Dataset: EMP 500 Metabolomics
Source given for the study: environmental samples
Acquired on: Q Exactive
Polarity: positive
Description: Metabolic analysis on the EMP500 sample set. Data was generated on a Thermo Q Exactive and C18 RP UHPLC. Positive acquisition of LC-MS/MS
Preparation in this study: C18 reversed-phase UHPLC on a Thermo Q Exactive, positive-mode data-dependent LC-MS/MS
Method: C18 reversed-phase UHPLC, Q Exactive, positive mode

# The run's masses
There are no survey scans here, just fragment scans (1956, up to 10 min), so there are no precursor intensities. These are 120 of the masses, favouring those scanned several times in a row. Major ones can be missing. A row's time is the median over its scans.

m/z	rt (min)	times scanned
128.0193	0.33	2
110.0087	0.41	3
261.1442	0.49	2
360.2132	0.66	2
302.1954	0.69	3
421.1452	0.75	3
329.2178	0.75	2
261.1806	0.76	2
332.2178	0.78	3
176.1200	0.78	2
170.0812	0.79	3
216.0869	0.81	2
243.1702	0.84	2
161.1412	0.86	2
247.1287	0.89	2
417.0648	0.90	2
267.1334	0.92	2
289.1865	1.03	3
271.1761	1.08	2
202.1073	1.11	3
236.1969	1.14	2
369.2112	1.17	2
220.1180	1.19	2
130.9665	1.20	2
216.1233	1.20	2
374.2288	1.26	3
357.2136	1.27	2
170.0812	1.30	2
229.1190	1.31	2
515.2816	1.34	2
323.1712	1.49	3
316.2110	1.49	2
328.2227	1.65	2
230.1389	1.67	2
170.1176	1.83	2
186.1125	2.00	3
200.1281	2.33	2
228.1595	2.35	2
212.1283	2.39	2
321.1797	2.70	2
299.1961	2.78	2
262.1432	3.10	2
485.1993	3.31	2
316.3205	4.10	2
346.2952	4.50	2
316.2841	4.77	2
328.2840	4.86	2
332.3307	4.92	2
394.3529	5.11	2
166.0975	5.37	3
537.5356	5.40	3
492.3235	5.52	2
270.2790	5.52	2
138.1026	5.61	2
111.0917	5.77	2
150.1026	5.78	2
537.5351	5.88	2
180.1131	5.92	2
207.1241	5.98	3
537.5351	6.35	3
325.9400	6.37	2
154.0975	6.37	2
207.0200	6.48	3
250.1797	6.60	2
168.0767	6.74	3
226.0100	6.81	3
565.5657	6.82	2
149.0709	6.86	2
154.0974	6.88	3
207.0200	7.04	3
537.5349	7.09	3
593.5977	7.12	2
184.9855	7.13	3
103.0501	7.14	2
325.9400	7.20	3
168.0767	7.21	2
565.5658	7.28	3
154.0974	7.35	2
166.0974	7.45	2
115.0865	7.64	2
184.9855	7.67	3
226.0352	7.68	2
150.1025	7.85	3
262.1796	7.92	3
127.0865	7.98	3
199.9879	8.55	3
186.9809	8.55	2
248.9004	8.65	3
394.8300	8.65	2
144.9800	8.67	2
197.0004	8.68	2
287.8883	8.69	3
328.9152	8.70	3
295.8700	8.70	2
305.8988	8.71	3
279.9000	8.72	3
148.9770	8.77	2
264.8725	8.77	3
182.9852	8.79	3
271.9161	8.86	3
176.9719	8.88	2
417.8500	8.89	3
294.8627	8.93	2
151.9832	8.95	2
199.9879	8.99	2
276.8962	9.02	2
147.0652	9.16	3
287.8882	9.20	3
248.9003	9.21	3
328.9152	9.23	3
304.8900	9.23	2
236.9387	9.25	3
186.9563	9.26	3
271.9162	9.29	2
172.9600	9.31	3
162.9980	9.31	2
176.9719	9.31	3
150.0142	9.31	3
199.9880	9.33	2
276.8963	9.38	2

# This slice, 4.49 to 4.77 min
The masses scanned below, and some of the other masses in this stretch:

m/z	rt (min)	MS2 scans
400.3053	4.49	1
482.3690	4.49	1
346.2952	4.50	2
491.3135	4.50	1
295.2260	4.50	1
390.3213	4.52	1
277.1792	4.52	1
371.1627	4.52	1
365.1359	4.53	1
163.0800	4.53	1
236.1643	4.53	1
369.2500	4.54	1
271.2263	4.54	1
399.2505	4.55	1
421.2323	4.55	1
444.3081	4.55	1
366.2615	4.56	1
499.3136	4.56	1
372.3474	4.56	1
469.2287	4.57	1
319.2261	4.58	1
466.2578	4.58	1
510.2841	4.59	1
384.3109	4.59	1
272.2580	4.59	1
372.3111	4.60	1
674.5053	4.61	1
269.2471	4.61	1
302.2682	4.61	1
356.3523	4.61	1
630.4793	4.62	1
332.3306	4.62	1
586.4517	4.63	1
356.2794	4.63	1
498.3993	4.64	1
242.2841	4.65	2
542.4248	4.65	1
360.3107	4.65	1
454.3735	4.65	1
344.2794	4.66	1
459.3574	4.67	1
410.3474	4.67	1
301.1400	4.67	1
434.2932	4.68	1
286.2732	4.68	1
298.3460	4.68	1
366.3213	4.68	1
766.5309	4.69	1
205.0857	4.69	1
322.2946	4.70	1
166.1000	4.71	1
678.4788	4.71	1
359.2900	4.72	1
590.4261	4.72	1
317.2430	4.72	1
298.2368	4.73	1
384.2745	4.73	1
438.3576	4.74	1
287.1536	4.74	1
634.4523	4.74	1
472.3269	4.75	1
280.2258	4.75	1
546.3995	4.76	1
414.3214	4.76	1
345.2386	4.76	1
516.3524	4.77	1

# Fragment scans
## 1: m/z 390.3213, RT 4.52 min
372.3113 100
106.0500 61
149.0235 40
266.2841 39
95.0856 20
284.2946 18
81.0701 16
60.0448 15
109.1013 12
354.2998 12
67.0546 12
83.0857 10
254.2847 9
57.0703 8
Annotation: A weak lead: Cer 21:0;O4, C21H43NO5, [M+H]+.
Annotated peaks:
- 57.0703 C4H9+
- 60.0448 C2H6NO+
- 67.0546 C5H7+
- 81.0701 C6H9+
- 83.0857 C6H11+
- 95.0856 C7H11+
- 106.0500 C3H8NO3+
- 109.1013 C8H13+
- 254.2847 C17H36N+ (loss of C4H8O5)
- 266.2841 C18H36N+ (loss of C3H8O5)
- 284.2946 C18H38NO+ (loss of C3H6O4)
- 354.2998 C21H40NO3+ (loss of 2 H2O)
- 372.3113 C21H42NO4+ (loss of H2O)

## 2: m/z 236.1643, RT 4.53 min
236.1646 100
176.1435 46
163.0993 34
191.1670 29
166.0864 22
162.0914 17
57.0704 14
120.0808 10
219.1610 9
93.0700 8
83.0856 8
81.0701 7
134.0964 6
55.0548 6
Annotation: Composition C14H22NO2+; not identified further.
Annotated peaks:
- 55.0548 C4H7+ (loss of C10H15NO2)
- 57.0704 C4H9+ (loss of C10H13NO2)
- 81.0701 C6H9+ (loss of C8H13NO2)
- 83.0856 C6H11+ (loss of C8H11NO2)
- 93.0700 C7H9+ (loss of C7H13NO2)
- 120.0808 C8H10N+ (loss of C6H12O2)
- 134.0964 C9H12N+ (loss of C5H10O2)
- 162.0914 C10H12NO+ (loss of C4H10O)
- 163.0993 C10H13NO+•
- 166.0864 C9H12NO2+ (loss of C5H10)
- 176.1435 C12H18N+ (loss of C2H4O2)
- 191.1670 C13H21N+•
- 219.1610 C14H21NO+•
- 236.1646 C14H22NO2+ (precursor)

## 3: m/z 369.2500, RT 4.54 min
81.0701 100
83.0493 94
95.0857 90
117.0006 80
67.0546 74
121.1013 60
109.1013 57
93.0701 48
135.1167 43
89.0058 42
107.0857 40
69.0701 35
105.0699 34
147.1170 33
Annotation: Fragments with one fitting formula: 147.1170 C11H15+, 135.1167 C10H15+, 121.1013 C9H13+, 109.1013 C8H13+, 107.0857 C8H11+, 105.0699 C8H9+, 95.0857 C7H11+, 93.0701 C7H9+, 83.0493 C5H7O+, 81.0701 C6H9+, 69.0701 C5H9+, 67.0546 C5H7+. Candidate ion formulas, none certain: C18H33N4O4+ 0.23. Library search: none.

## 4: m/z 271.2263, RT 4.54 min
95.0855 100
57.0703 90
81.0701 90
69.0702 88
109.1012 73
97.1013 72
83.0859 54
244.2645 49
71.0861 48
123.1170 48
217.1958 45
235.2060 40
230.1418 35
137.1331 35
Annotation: Composition C16H31O3+; not identified further.
Chance of each structure for C16H30O3 [M+H]+:
- 9-Oxohexadecanoic acid, CCCCCCCC(=O)CCCCCCCC(=O)O (0.21)
- 10-keto palmitic acid, CCCCCCC(=O)CCCCCCCCC(=O)O (0.05)
- something else (0.74)
Annotated peaks:
- 57.0703 C4H9+
- 69.0702 C5H9+
- 71.0861 C5H11+
- 81.0701 C6H9+ (loss of C10H22O3)
- 83.0859 C6H11+ (loss of C10H20O3)
- 95.0855 C7H11+ (loss of C9H20O3)
- 97.1013 C7H13+ (loss of C9H18O3)
- 109.1012 C8H13+ (loss of C8H18O3)
- 123.1170 C9H15+ (loss of C7H16O3)
- 137.1331 C10H17+ (loss of C6H14O3)
- 217.1958 C16H25+ (loss of 3 H2O)
- 235.2060 C16H27O+ (loss of 2 H2O)

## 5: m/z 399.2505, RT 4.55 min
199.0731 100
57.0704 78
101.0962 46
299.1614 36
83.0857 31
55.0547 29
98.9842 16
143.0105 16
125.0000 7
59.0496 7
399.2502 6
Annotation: Tri(butoxyethyl)phosphate, CCCCOCCOP(=O)(OCCOCCCC)OCCOCCCC; C18H39O7P, [M+H]+. No standard was run.
Chance of each structure for C18H39O7P [M+H]+:
- Tri(butoxyethyl)phosphate, CCCCOCCOP(=O)(OCCOCCCC)OCCOCCCC (0.97)
- something else (0.03)
Annotated peaks:
- 55.0547 C4H7+
- 57.0704 C4H9+ from *CCCC
- 59.0496 C3H7O+
- 83.0857 C6H11+
- 98.9842 H4O4P+
- 101.0962 C6H13O+ from *CCOCCCC
- 125.0000 C2H6O4P+
- 143.0105 C2H8O5P+
- 199.0731 C6H16O5P+
- 299.1614 C12H28O6P+ from *OP(=O)(OCCOCCCC)OCCOCCCC
- 399.2502 C18H40O7P+ (precursor)

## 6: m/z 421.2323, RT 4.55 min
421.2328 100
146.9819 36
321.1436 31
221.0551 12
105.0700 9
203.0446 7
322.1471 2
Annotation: Elutes with scan 5, and together they fit one molecule, C18H39O7P, as [M+H]+ there and [M+Na]+ here. The ion is then C18H39NaO7P+.
Chance of each structure for C18H39O7P [M+Na]+:
- Tri(butoxyethyl)phosphate, CCCCOCCOP(=O)(OCCOCCCC)OCCOCCCC (0.17)
- something else (0.83)
Annotated peaks:
- 105.0700 C8H9+
- 146.9819 C2H5NaO4P+
- 203.0446 C6H13NaO4P+
- 221.0551 C6H15NaO5P+
- 321.1436 C12H27NaO6P+ (loss of C6H12O)
- 421.2328 C18H39NaO7P+ (precursor)

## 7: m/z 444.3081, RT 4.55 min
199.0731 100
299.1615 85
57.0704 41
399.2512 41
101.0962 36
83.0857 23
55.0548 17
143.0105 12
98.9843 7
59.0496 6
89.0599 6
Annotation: Likely formula C20H43O7P ([M+NH4]+, ion C20H47NO7P+). Class: Organic phosphoric acids and derivatives.
Annotated peaks:
- 55.0548 C4H7+
- 57.0704 C4H9+
- 59.0496 C3H7O+
- 83.0857 C6H11+
- 89.0599 C4H9O2+
- 98.9843 H4O4P+
- 101.0962 C6H13O+
- 143.0105 C2H8O5P+
- 199.0731 C6H16O5P+
- 299.1615 C12H28O6P+ (loss of C8H19NO)
- 399.2512 C18H40O7P+ (loss of C2H7N)

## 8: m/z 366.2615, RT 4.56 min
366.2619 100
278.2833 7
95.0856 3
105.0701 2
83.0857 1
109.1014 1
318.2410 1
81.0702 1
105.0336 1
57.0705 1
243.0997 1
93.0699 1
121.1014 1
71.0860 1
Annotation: Best ion formula, uncertain: C21H36NO4+. A better scan would help confirm this.
Annotated peaks:
- 57.0705 C4H9+
- 71.0860 C5H11+
- 81.0702 C6H9+
- 83.0857 C6H11+
- 93.0699 C7H9+
- 95.0856 C7H11+
- 105.0336 C7H5O+
- 105.0701 C8H9+
- 109.1014 C8H13+
- 121.1014 C9H13+
- 278.2833 C19H36N+ (loss of C2O4)
- 366.2619 C21H36NO4+ (precursor)

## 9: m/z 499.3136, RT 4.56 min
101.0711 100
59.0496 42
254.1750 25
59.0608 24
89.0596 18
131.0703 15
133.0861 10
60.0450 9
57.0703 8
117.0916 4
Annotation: Fragments with one fitting formula: 133.0861 C6H13O3+, 131.0703 C6H11O3+, 101.0711 C4H9N2O+, 89.0596 C4H9O2+, 60.0450 C2H6NO+, 59.0608 C2H7N2+, 59.0496 C3H7O+, 57.0703 C4H9+. Candidate ion formulas, none certain: C22H48N2O8P+ 0.24. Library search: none.

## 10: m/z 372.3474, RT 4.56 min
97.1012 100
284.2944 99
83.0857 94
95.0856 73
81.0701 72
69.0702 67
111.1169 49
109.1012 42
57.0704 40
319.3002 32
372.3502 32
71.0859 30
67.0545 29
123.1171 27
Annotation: Composition C22H46NO3+; not identified further.
Annotated peaks:
- 57.0704 C4H9+
- 67.0545 C5H7+
- 69.0702 C5H9+
- 71.0859 C5H11+
- 81.0701 C6H9+
- 83.0857 C6H11+
- 95.0856 C7H11+
- 97.1012 C7H13+
- 109.1012 C8H13+
- 111.1169 C8H15+
- 123.1171 C9H15+
- 284.2944 C18H38NO+ (loss of C4H8O2)
- 319.3002 C22H39O+ (loss of 2 H2O + NH3)
- 372.3502 C22H46NO3+ (precursor)

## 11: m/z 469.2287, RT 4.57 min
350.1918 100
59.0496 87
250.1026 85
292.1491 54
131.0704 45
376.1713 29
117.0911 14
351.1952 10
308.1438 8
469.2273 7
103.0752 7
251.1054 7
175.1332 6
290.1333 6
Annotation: Likely formula C30H29FN2O2 ([M+H]+, ion C30H30FN2O2+). Class: Pyrroles.
Chance of each structure for C30H29FN2O2 [M+H]+:
- CC(C)c1c(C(=O)Nc2ccccc2)c(-c2ccccc2)c(-c2ccc(F)cc2)n1CCCC=O (in silico) (0.20)
- something else (0.80)
Annotated peaks:
- 59.0496 C3H7O+
- 103.0752 C5H11O2+
- 117.0911 C6H13O2+
- 250.1026 C17H13FN+
- 290.1333 C20H17FN+ (loss of C10H13NO2)
- 292.1491 C20H19FN+ (loss of C10H11NO2)
- 469.2273 C30H30FN2O2+ (precursor)

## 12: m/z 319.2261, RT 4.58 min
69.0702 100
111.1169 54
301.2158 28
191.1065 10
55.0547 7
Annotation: Composition C20H31O3+; not identified further.
Annotated peaks:
- 55.0547 C4H7+
- 69.0702 C5H9+
- 111.1169 C8H15+
- 191.1065 C12H15O2+ (loss of C8H16O)
- 301.2158 C20H29O2+ (loss of H2O)

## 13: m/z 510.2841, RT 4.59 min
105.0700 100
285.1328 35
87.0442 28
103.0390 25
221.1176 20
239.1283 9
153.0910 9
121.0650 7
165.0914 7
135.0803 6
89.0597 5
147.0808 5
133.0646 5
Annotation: Candidate ion formulas, none certain: C30H40NO6+ 0.70; C23H45NO9P+ 0.15. Under C30H40NO6+: assigned product ions: 285.1328 C14H21O6+, 239.1283 C13H19O4+, 221.1176 C13H17O3+, 165.0914 C10H13O2+, 153.0910 C9H13O2+, 147.0808 C10H11O+, 135.0803 C9H11O+, 133.0646 C9H9O+, 121.0650 C8H9O+, 105.0700 C8H9+, 103.0390 C4H7O3+, 87.0442 C4H7O2+. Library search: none.

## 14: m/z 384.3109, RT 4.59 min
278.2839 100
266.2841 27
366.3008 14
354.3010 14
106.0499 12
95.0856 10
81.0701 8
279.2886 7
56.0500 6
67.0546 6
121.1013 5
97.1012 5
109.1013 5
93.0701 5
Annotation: Best ion formula, uncertain: C22H42NO4+.
Annotated peaks:
- 56.0500 C3H6N+
- 67.0546 C5H7+
- 81.0701 C6H9+
- 93.0701 C7H9+
- 95.0856 C7H11+
- 97.1012 C7H13+
- 106.0499 C3H8NO3+
- 109.1013 C8H13+
- 121.1013 C9H13+
- 266.2841 C18H36N+ (loss of C4H6O4)
- 278.2839 C19H36N+ (loss of C3H6O4)
- 354.3010 C21H40NO3+ (loss of CH2O)
- 366.3008 C22H40NO3+ (loss of H2O)

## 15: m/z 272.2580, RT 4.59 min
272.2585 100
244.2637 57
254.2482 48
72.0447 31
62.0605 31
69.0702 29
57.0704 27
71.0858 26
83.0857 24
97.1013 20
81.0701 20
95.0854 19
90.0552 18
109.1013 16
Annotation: Level 3: NAE 14:0 | C16H33NO2 | [M+H]+. Branching and the place of the chain on the backbone are not determined.
Annotated peaks:
- 57.0704 C4H9+
- 62.0605 C2H8NO+
- 69.0702 C5H9+
- 71.0858 C5H11+
- 72.0447 C3H6NO+
- 81.0701 C6H9+
- 83.0857 C6H11+ (loss of C10H23NO2)
- 90.0552 C3H8NO2+ (loss of C13H26)
- 95.0854 C7H11+
- 97.1013 C7H13+ (loss of C9H21NO2)
- 109.1013 C8H13+
- 244.2637 C15H34NO+ (loss of CO)
- 254.2482 C16H32NO+ (loss of H2O)
- 272.2585 C16H34NO2+ (precursor)

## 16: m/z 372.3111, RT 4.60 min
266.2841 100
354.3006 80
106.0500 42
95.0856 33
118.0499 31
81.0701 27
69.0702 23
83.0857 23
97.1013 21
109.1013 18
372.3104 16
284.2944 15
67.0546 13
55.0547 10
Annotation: Appears at about the same time as scan 1, and the two masses fit one molecule, C21H43NO5, as [M+H]+ there and [M+H-H2O]+ here. So this ion is probably C21H42NO4+.
Annotated peaks:
- 55.0547 C4H7+
- 67.0546 C5H7+
- 69.0702 C5H9+
- 81.0701 C6H9+
- 83.0857 C6H11+
- 95.0856 C7H11+
- 97.1013 C7H13+
- 106.0500 C3H8NO3+
- 109.1013 C8H13+
- 118.0499 C4H8NO3+
- 266.2841 C18H36N+ (loss of C3H6O4)
- 284.2944 C18H38NO+ (loss of C3H4O3)
- 354.3006 C21H40NO3+ (loss of H2O)
- 372.3104 C21H42NO4+ (precursor)

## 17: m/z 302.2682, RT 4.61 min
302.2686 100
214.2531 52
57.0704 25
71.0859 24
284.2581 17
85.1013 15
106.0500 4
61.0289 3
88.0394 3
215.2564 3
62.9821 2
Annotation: Likely formula C17H35NO3 ([M+H]+, ion C17H36NO3+).
Chance of each structure for C17H35NO3 [M+H]+:
- 2,3-dihydroxy-N-tetradecylpropanamide, CCCCCCCCCCCCCCNC(=O)C(O)CO (0.19)
- something else (0.81)
Annotated peaks:
- 57.0704 C4H9+
- 61.0289 C2H5O2+
- 71.0859 C5H11+
- 85.1013 C6H13+
- 88.0394 C3H6NO2+
- 106.0500 C3H8NO3+ (loss of C14H28)
- 214.2531 C14H32N+ (loss of C3H4O3)
- 284.2581 C17H34NO2+ (loss of H2O)
- 302.2686 C17H36NO3+ (precursor)

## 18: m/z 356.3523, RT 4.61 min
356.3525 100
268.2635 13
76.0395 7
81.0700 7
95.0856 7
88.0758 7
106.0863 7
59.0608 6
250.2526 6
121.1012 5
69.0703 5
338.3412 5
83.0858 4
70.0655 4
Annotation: Best ion formula, uncertain: C22H46NO2+.
Annotated peaks:
- 69.0703 C5H9+
- 81.0700 C6H9+
- 83.0858 C6H11+
- 95.0856 C7H11+
- 121.1012 C9H13+
- 268.2635 C17H34NO+ (loss of C5H12O)
- 338.3412 C22H44NO+ (loss of H2O)
- 356.3525 C22H46NO2+ (precursor)

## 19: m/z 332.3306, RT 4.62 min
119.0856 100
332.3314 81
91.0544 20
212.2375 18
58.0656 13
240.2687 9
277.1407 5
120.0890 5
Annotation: Best ion formula, uncertain: C23H42N+.
Annotated peaks:
- 58.0656 C3H8N+
- 91.0544 C7H7+
- 119.0856 C9H11+
- 212.2375 C14H30N+ (loss of C9H12)
- 240.2687 C16H34N+ (loss of C7H8)
- 332.3314 C23H42N+ (precursor)

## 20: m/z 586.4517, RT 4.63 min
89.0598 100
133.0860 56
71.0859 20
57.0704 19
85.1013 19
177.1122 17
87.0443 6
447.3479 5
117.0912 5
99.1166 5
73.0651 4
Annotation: Tentatively CCCCCCCCCCCOCCOCCOCCOCCOCCOCCOCCOCCOCCO or a related isomer (C29H60O10, [M+NH4]+). Class: Organooxygen compounds.
Annotated peaks:
- 57.0704 C4H9+
- 71.0859 C5H11+
- 73.0651 C4H9O+
- 85.1013 C6H13+
- 87.0443 C4H7O2+
- 89.0598 C4H9O2+
- 99.1166 C7H15+
- 117.0912 C6H13O2+
- 133.0860 C6H13O3+
- 177.1122 C8H17O4+

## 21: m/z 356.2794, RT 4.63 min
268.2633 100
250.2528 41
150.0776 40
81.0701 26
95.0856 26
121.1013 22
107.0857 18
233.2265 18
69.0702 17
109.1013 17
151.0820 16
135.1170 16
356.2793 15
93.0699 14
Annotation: Likely formula C20H37NO4 ([M+H]+, ion C20H38NO4+).
Annotated peaks:
- 69.0702 C5H9+
- 81.0701 C6H9+
- 93.0699 C7H9+
- 95.0856 C7H11+
- 107.0857 C8H11+
- 109.1013 C8H13+
- 121.1013 C9H13+
- 135.1170 C10H15+
- 233.2265 C17H29+ (loss of C3H9NO4)
- 250.2528 C17H32N+ (loss of C3H6O4)
- 268.2633 C17H34NO+ (loss of C3H4O3)
- 356.2793 C20H38NO4+ (precursor)

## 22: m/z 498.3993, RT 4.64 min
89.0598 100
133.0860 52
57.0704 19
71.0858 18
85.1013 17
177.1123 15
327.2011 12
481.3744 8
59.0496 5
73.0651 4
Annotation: Tentatively CCCCCCCCCCCOCCOCCOCCOCCOCCOCCOCCO or a related isomer (C25H52O8, [M+NH4]+). Class: Organooxygen compounds.
Annotated peaks:
- 57.0704 C4H9+
- 59.0496 C3H7O+
- 71.0858 C5H11+
- 73.0651 C4H9O+
- 85.1013 C6H13+
- 89.0598 C4H9O2+
- 133.0860 C6H13O3+
- 177.1123 C8H17O4+
- 327.2011 C14H31O8+ (loss of C11H25N)
- 481.3744 C25H53O8+ (loss of NH3)

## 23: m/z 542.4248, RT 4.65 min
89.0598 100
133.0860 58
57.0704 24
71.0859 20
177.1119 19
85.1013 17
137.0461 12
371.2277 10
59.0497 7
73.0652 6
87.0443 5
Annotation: Tentatively CCCCCCCCCCCOCCOCCOCCOCCOCCOCCOCCOCCO or a related isomer (C27H56O9, [M+NH4]+).
Annotated peaks:
- 57.0704 C4H9+
- 59.0497 C3H7O+
- 71.0859 C5H11+
- 73.0652 C4H9O+
- 85.1013 C6H13+
- 87.0443 C4H7O2+
- 89.0598 C4H9O2+
- 133.0860 C6H13O3+
- 177.1119 C8H17O4+
- 371.2277 C16H35O9+ (loss of C11H25N)

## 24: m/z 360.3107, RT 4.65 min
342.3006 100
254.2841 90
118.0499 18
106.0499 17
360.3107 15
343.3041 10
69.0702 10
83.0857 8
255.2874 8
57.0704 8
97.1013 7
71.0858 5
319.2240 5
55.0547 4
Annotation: Likely formula C20H41NO4 ([M+H]+, ion C20H42NO4+).
Annotated peaks:
- 55.0547 C4H7+
- 57.0704 C4H9+
- 69.0702 C5H9+
- 71.0858 C5H11+
- 83.0857 C6H11+
- 97.1013 C7H13+
- 106.0499 C3H8NO3+
- 118.0499 C4H8NO3+
- 254.2841 C17H36N+ (loss of C3H6O4)
- 342.3006 C20H40NO3+ (loss of H2O)
- 360.3107 C20H42NO4+ (precursor)

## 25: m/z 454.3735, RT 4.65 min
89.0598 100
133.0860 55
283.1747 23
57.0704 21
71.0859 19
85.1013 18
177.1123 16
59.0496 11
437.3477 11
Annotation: Tentatively CCCCCCCCCCCOCCOCCOCCOCCOCCOCCO or a related isomer (C23H48O7, [M+NH4]+). Class: Organooxygen compounds.
Annotated peaks:
- 57.0704 C4H9+
- 59.0496 C3H7O+
- 71.0859 C5H11+
- 85.1013 C6H13+
- 89.0598 C4H9O2+
- 133.0860 C6H13O3+
- 177.1123 C8H17O4+
- 283.1747 C12H27O7+ (loss of C11H25N)
- 437.3477 C23H49O7+ (loss of NH3)

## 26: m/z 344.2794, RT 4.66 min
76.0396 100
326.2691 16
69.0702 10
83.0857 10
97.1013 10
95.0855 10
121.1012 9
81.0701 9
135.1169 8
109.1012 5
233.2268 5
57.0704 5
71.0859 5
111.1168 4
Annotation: Composition C19H38NO4+; not identified further. Class: Carboxylic acids and derivatives.
Annotated peaks:
- 57.0704 C4H9+
- 69.0702 C5H9+
- 71.0859 C5H11+
- 76.0396 C2H6NO2+
- 81.0701 C6H9+
- 83.0857 C6H11+
- 95.0855 C7H11+
- 97.1013 C7H13+
- 109.1012 C8H13+
- 111.1168 C8H15+
- 121.1012 C9H13+
- 135.1169 C10H15+
- 233.2268 C17H29+
- 326.2691 C19H36NO3+ (loss of H2O)

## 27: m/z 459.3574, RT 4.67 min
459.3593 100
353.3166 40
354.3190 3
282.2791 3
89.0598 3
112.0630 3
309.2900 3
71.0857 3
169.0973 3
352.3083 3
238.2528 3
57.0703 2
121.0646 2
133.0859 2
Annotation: Best ion formula, uncertain: C28H47N2O3+.
Annotated peaks:
- 57.0703 C4H9+
- 71.0857 C5H11+
- 121.0646 C8H9O+
- 169.0973 C8H13N2O2+
- 238.2528 C16H32N+
- 282.2791 C18H36NO+ (loss of C10H11NO2)
- 309.2900 C19H37N2O+ (loss of C9H10O2)
- 353.3166 C21H41N2O2+ (loss of C7H6O)
- 459.3593 C28H47N2O3+ (precursor)

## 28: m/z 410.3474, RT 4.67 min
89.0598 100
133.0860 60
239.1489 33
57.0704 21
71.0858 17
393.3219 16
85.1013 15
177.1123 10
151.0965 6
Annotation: Tentatively 2-[2-[2-[2-(2-undecoxyethoxy)ethoxy]ethoxy]ethoxy]ethanol, CCCCCCCCCCCOCCOCCOCCOCCOCCO or a related isomer (C21H44O6, [M+NH4]+). Class: Organooxygen compounds.
Annotated peaks:
- 57.0704 C4H9+
- 71.0858 C5H11+
- 85.1013 C6H13+
- 151.0965 C6H15O4+
- 239.1489 C10H23O6+ (loss of C11H25N)
- 393.3219 C21H45O6+ (loss of NH3)

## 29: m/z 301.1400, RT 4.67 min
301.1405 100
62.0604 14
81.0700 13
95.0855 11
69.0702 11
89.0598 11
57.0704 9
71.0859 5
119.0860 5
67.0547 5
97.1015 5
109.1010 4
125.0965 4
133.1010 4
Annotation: Best ion formula, uncertain: C16H22NaO4+. A better scan would help confirm this.
Annotated peaks:
- 57.0704 C4H9+
- 67.0547 C5H7+
- 69.0702 C5H9+
- 71.0859 C5H11+
- 81.0700 C6H9+
- 95.0855 C7H11+
- 97.1015 C7H13+
- 109.1010 C8H13+ (loss of C8H9NaO4)
- 119.0860 C9H11+ (loss of C7H11NaO4)
- 125.0965 C8H13O+ (loss of C8H9NaO3)
- 133.1010 C10H13+ (loss of C6H9NaO4)
- 301.1405 C16H22NaO4+ (precursor)

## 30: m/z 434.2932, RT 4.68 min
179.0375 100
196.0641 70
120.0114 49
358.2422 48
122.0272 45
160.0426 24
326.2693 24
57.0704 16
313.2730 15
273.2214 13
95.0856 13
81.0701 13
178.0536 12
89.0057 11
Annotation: Likely formula C22H43NO5S ([M+H]+, ion C22H44NO5S+). Class: Carboxylic acids and derivatives.
Chance of each structure for C22H43NO5S [M+H]+:
- CCCCCCCCCCCCCCCC(=O)NC(CSCC(O)CO)C(=O)O (0.50)
- CCCCCCCCCCCCCCCC(=O)NC(CSC(CO)CO)C(=O)O (0.09)
- something else (0.41)
Annotated peaks:
- 57.0704 C4H9+
- 81.0701 C6H9+
- 89.0057 C3H5OS+
- 95.0856 C7H11+
- 120.0114 C3H6NO2S+
- 122.0272 C3H8NO2S+
- 160.0426 C6H10NO2S+
- 178.0536 C6H12NO3S+
- 179.0375 C6H11O4S+
- 196.0641 C6H14NO4S+
- 273.2214 C19H29O+
- 313.2730 C19H37O3+ (loss of C3H7NO2S)
- 326.2693 C19H36NO3+ (loss of C3H8O2S)
- 358.2422 C19H36NO3S+ (loss of C3H8O2)

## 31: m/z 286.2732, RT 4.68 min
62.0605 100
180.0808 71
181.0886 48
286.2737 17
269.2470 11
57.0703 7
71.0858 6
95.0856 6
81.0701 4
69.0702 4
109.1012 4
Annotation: [M+H]+ of NAE 15:0, C17H35NO2 (rule-based lipid annotation). Branching and the place of the chain on the backbone are not determined.
Annotated peaks:
- 57.0703 C4H9+
- 62.0605 C2H8NO+
- 69.0702 C5H9+
- 71.0858 C5H11+
- 81.0701 C6H9+
- 95.0856 C7H11+
- 109.1012 C8H13+
- 269.2470 C17H33O2+ (loss of NH3)
- 286.2737 C17H36NO2+ (precursor)

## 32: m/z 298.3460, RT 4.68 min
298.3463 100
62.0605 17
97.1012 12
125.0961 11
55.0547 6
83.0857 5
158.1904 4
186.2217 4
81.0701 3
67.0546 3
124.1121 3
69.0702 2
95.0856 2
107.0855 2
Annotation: Best ion formula, uncertain: C20H44N+. A better scan would help confirm this.

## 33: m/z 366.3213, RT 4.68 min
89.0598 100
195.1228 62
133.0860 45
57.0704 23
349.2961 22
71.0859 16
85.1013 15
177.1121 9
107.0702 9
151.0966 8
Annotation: Likely formula C19H40O5 ([M+NH4]+, ion C19H44NO5+). Class: Organooxygen compounds.
Chance of each structure for C19H40O5 [M+NH4]+:
- 2-[2-[2-(2-undecoxyethoxy)ethoxy]ethoxy]ethanol, CCCCCCCCCCCOCCOCCOCCOCCO (0.50)
- 2-[2-[2-[2-(9-methyldecoxy)ethoxy]ethoxy]ethoxy]ethanol, CC(C)CCCCCCCCOCCOCCOCCOCCO (0.04)
- something else (0.46)
Annotated peaks:
- 57.0704 C4H9+
- 71.0859 C5H11+
- 85.1013 C6H13+
- 107.0702 C4H11O3+
- 151.0966 C6H15O4+
- 195.1228 C8H19O5+ (loss of C11H25N)
- 349.2961 C19H41O5+ (loss of NH3)

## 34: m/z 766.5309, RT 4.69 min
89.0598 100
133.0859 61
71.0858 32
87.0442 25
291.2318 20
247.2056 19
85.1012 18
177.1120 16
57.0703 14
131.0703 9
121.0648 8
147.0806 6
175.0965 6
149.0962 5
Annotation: Tentatively CCCCCCCCCc1ccc(OCCOCCOCCOCCOCCOCCOCCOCCOCCOCCOCCOCCO)cc1 or a related isomer (C39H72O13, [M+NH4]+).
Chance of each structure for C39H72O13 [M+NH4]+:
- CCCCCCCCCc1ccc(OCCOCCOCCOCCOCCOCCOCCOCCOCCOCCOCCOCCO)cc1 (0.33)
- CCCCCCC(C)(C)c1ccc(OCCOCCOCCOCCOCCOCCOCCOCCOCCOCCOCCOCCO)cc1 (0.04)
- something else (0.63)
Annotated peaks:
- 57.0703 C4H9+
- 71.0858 C5H11+
- 85.1012 C6H13+
- 87.0442 C4H7O2+
- 89.0598 C4H9O2+
- 121.0648 C8H9O+
- 131.0703 C6H11O3+
- 133.0859 C6H13O3+
- 147.0806 C10H11O+
- 149.0962 C10H13O+
- 175.0965 C8H15O4+
- 177.1120 C8H17O4+
- 247.2056 C17H27O+
- 291.2318 C19H31O2+

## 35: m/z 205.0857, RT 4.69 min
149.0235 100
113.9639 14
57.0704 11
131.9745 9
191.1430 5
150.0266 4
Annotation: [M+H-H2O]+ of C12H14O4, probably Monobutyl phthalate, CCCCOC(=O)c1ccccc1C(=O)O. Class: Benzene and substituted derivatives.
Chance of each structure for C12H14O4 [M+H-H2O]+:
- Monobutyl phthalate, CCCCOC(=O)c1ccccc1C(=O)O (0.72)
- something else (0.28)
Annotated peaks:
- 57.0704 C4H9+ from *CCCC
- 149.0235 C8H5O3+ from *C(=O)c1ccccc1C(=O)O

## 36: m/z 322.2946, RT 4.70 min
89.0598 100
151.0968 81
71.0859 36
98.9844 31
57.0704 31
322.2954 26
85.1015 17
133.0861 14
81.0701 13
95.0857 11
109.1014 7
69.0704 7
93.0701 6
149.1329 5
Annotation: Tentatively 2-[2-(2-undecoxyethoxy)ethoxy]ethanol, CCCCCCCCCCCOCCOCCOCCO or a related isomer (C17H36O4, [M+NH4]+). Class: Organooxygen compounds.
Annotated peaks:
- 57.0704 C4H9+
- 69.0704 C5H9+
- 71.0859 C5H11+
- 81.0701 C6H9+
- 85.1015 C6H13+
- 93.0701 C7H9+
- 95.0857 C7H11+
- 109.1014 C8H13+
- 149.1329 C11H17+
- 151.0968 C6H15O4+ (loss of C11H25N)
- 322.2954 C17H40NO4+ (precursor)

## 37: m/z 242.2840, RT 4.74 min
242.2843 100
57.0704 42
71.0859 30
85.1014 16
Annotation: Composition C16H36N+; not identified further.
Annotated peaks:
- 57.0704 C4H9+ (loss of C12H27N)
- 71.0859 C5H11+ (loss of C11H25N)
- 85.1014 C6H13+ (loss of C10H23N)
- 242.2843 C16H36N+ (precursor)

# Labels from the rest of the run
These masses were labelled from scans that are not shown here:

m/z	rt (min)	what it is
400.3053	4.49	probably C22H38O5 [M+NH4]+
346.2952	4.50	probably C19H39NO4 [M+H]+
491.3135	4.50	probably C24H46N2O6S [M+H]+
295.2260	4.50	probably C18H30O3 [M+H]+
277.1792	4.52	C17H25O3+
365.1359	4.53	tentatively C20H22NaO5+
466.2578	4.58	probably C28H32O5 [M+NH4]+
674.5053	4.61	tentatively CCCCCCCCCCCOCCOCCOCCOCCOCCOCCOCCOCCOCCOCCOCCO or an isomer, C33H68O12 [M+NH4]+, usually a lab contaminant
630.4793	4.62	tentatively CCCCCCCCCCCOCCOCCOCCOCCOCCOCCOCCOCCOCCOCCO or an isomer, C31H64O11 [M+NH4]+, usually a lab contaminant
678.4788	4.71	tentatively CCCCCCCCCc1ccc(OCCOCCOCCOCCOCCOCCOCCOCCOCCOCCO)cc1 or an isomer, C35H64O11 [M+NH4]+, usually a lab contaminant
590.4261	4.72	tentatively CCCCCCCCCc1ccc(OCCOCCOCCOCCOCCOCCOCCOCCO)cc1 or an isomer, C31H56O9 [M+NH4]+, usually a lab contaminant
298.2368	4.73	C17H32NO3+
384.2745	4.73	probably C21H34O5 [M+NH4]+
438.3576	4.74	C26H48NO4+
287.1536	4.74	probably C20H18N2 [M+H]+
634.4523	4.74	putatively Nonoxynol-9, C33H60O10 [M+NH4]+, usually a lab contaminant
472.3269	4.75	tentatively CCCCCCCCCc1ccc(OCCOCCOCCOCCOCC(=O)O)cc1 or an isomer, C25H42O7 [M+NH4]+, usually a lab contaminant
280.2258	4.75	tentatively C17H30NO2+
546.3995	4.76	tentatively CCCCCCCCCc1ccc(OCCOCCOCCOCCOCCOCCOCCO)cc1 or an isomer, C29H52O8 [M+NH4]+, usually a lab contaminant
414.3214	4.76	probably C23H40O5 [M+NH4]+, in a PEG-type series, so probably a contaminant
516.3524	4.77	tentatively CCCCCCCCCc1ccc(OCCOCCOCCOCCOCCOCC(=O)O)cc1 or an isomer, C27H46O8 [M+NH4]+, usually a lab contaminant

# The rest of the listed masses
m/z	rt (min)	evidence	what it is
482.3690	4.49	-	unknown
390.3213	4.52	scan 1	tentatively Cer 21:0;O4, C21H43NO5 [M+H]+
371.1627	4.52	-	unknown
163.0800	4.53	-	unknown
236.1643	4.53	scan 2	C14H22NO2+
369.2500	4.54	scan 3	unknown
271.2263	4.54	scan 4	C16H31O3+
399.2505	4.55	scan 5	Tri(butoxyethyl)phosphate, C18H39O7P [M+H]+, usually a lab contaminant
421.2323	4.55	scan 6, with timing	probably [M+Na]+ of the molecule that gives 399.2505 (Tri(butoxyethyl)phosphate), usually a lab contaminant
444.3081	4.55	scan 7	probably C20H43O7P [M+NH4]+
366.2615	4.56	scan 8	tentatively C21H36NO4+
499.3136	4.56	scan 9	unknown
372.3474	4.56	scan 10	C22H46NO3+
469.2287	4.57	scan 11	probably C30H29FN2O2 [M+H]+
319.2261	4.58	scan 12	C20H31O3+
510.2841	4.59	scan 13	unknown
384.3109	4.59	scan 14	tentatively C22H42NO4+
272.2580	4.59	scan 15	NAE 14:0, C16H33NO2 [M+H]+
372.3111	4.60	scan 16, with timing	probably [M+H-H2O]+ of the molecule that gives 390.3213 (tentatively Cer 21:0;O4)
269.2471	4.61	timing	probably [M+H-NH3]+ of the molecule that gives 286.2732 (NAE 15:0)
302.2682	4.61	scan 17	probably C17H35NO3 [M+H]+
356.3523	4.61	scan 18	tentatively C22H46NO2+
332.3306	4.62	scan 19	tentatively C23H42N+
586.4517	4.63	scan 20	tentatively CCCCCCCCCCCOCCOCCOCCOCCOCCOCCOCCOCCOCCO or an isomer, C29H60O10 [M+NH4]+, usually a lab contaminant
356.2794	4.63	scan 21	probably C20H37NO4 [M+H]+
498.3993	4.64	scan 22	tentatively CCCCCCCCCCCOCCOCCOCCOCCOCCOCCOCCO or an isomer, C25H52O8 [M+NH4]+, usually a lab contaminant
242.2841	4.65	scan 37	C16H36N+
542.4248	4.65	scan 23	tentatively CCCCCCCCCCCOCCOCCOCCOCCOCCOCCOCCOCCO or an isomer, C27H56O9 [M+NH4]+, usually a lab contaminant
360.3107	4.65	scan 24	probably C20H41NO4 [M+H]+
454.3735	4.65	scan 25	tentatively CCCCCCCCCCCOCCOCCOCCOCCOCCOCCO or an isomer, C23H48O7 [M+NH4]+, usually a lab contaminant
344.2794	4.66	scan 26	C19H38NO4+
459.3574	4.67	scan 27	tentatively C28H47N2O3+
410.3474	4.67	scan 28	tentatively 2-[2-[2-[2-(2-undecoxyethoxy)ethoxy]ethoxy]ethoxy]ethanol or an isomer, C21H44O6 [M+NH4]+, usually a lab contaminant
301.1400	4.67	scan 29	tentatively C16H22NaO4+
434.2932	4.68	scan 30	probably C22H43NO5S [M+H]+
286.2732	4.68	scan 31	NAE 15:0, C17H35NO2 [M+H]+
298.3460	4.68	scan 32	tentatively C20H44N+
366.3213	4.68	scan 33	probably C19H40O5 [M+NH4]+, in a PEG-type series, so probably a contaminant
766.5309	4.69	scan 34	tentatively CCCCCCCCCc1ccc(OCCOCCOCCOCCOCCOCCOCCOCCOCCOCCOCCOCCO)cc1 or an isomer, C39H72O13 [M+NH4]+, usually a lab contaminant
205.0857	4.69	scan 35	likely Monobutyl phthalate, C12H14O4 [M+H-H2O]+, usually a lab contaminant
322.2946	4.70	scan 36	tentatively 2-[2-(2-undecoxyethoxy)ethoxy]ethanol or an isomer, C17H36O4 [M+NH4]+, usually a lab contaminant
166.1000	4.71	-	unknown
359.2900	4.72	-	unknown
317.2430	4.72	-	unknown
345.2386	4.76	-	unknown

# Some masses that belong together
- At 4.52 min, 2 masses probably come from one molecule, tentatively Cer 21:0;O4 (C21H43NO5): 390.3213 [M+H]+ and 372.3111 [M+H-H2O]+.
- At 4.55 min, 2 masses probably come from one molecule, Tri(butoxyethyl)phosphate (C18H39O7P), usually a lab contaminant: 399.2505 [M+H]+ and 421.2323 [M+Na]+.
- At 4.68 min, 2 masses probably come from one molecule, NAE 15:0 (C17H35NO2): 286.2732 [M+H]+ and 269.2471 [M+H-NH3]+.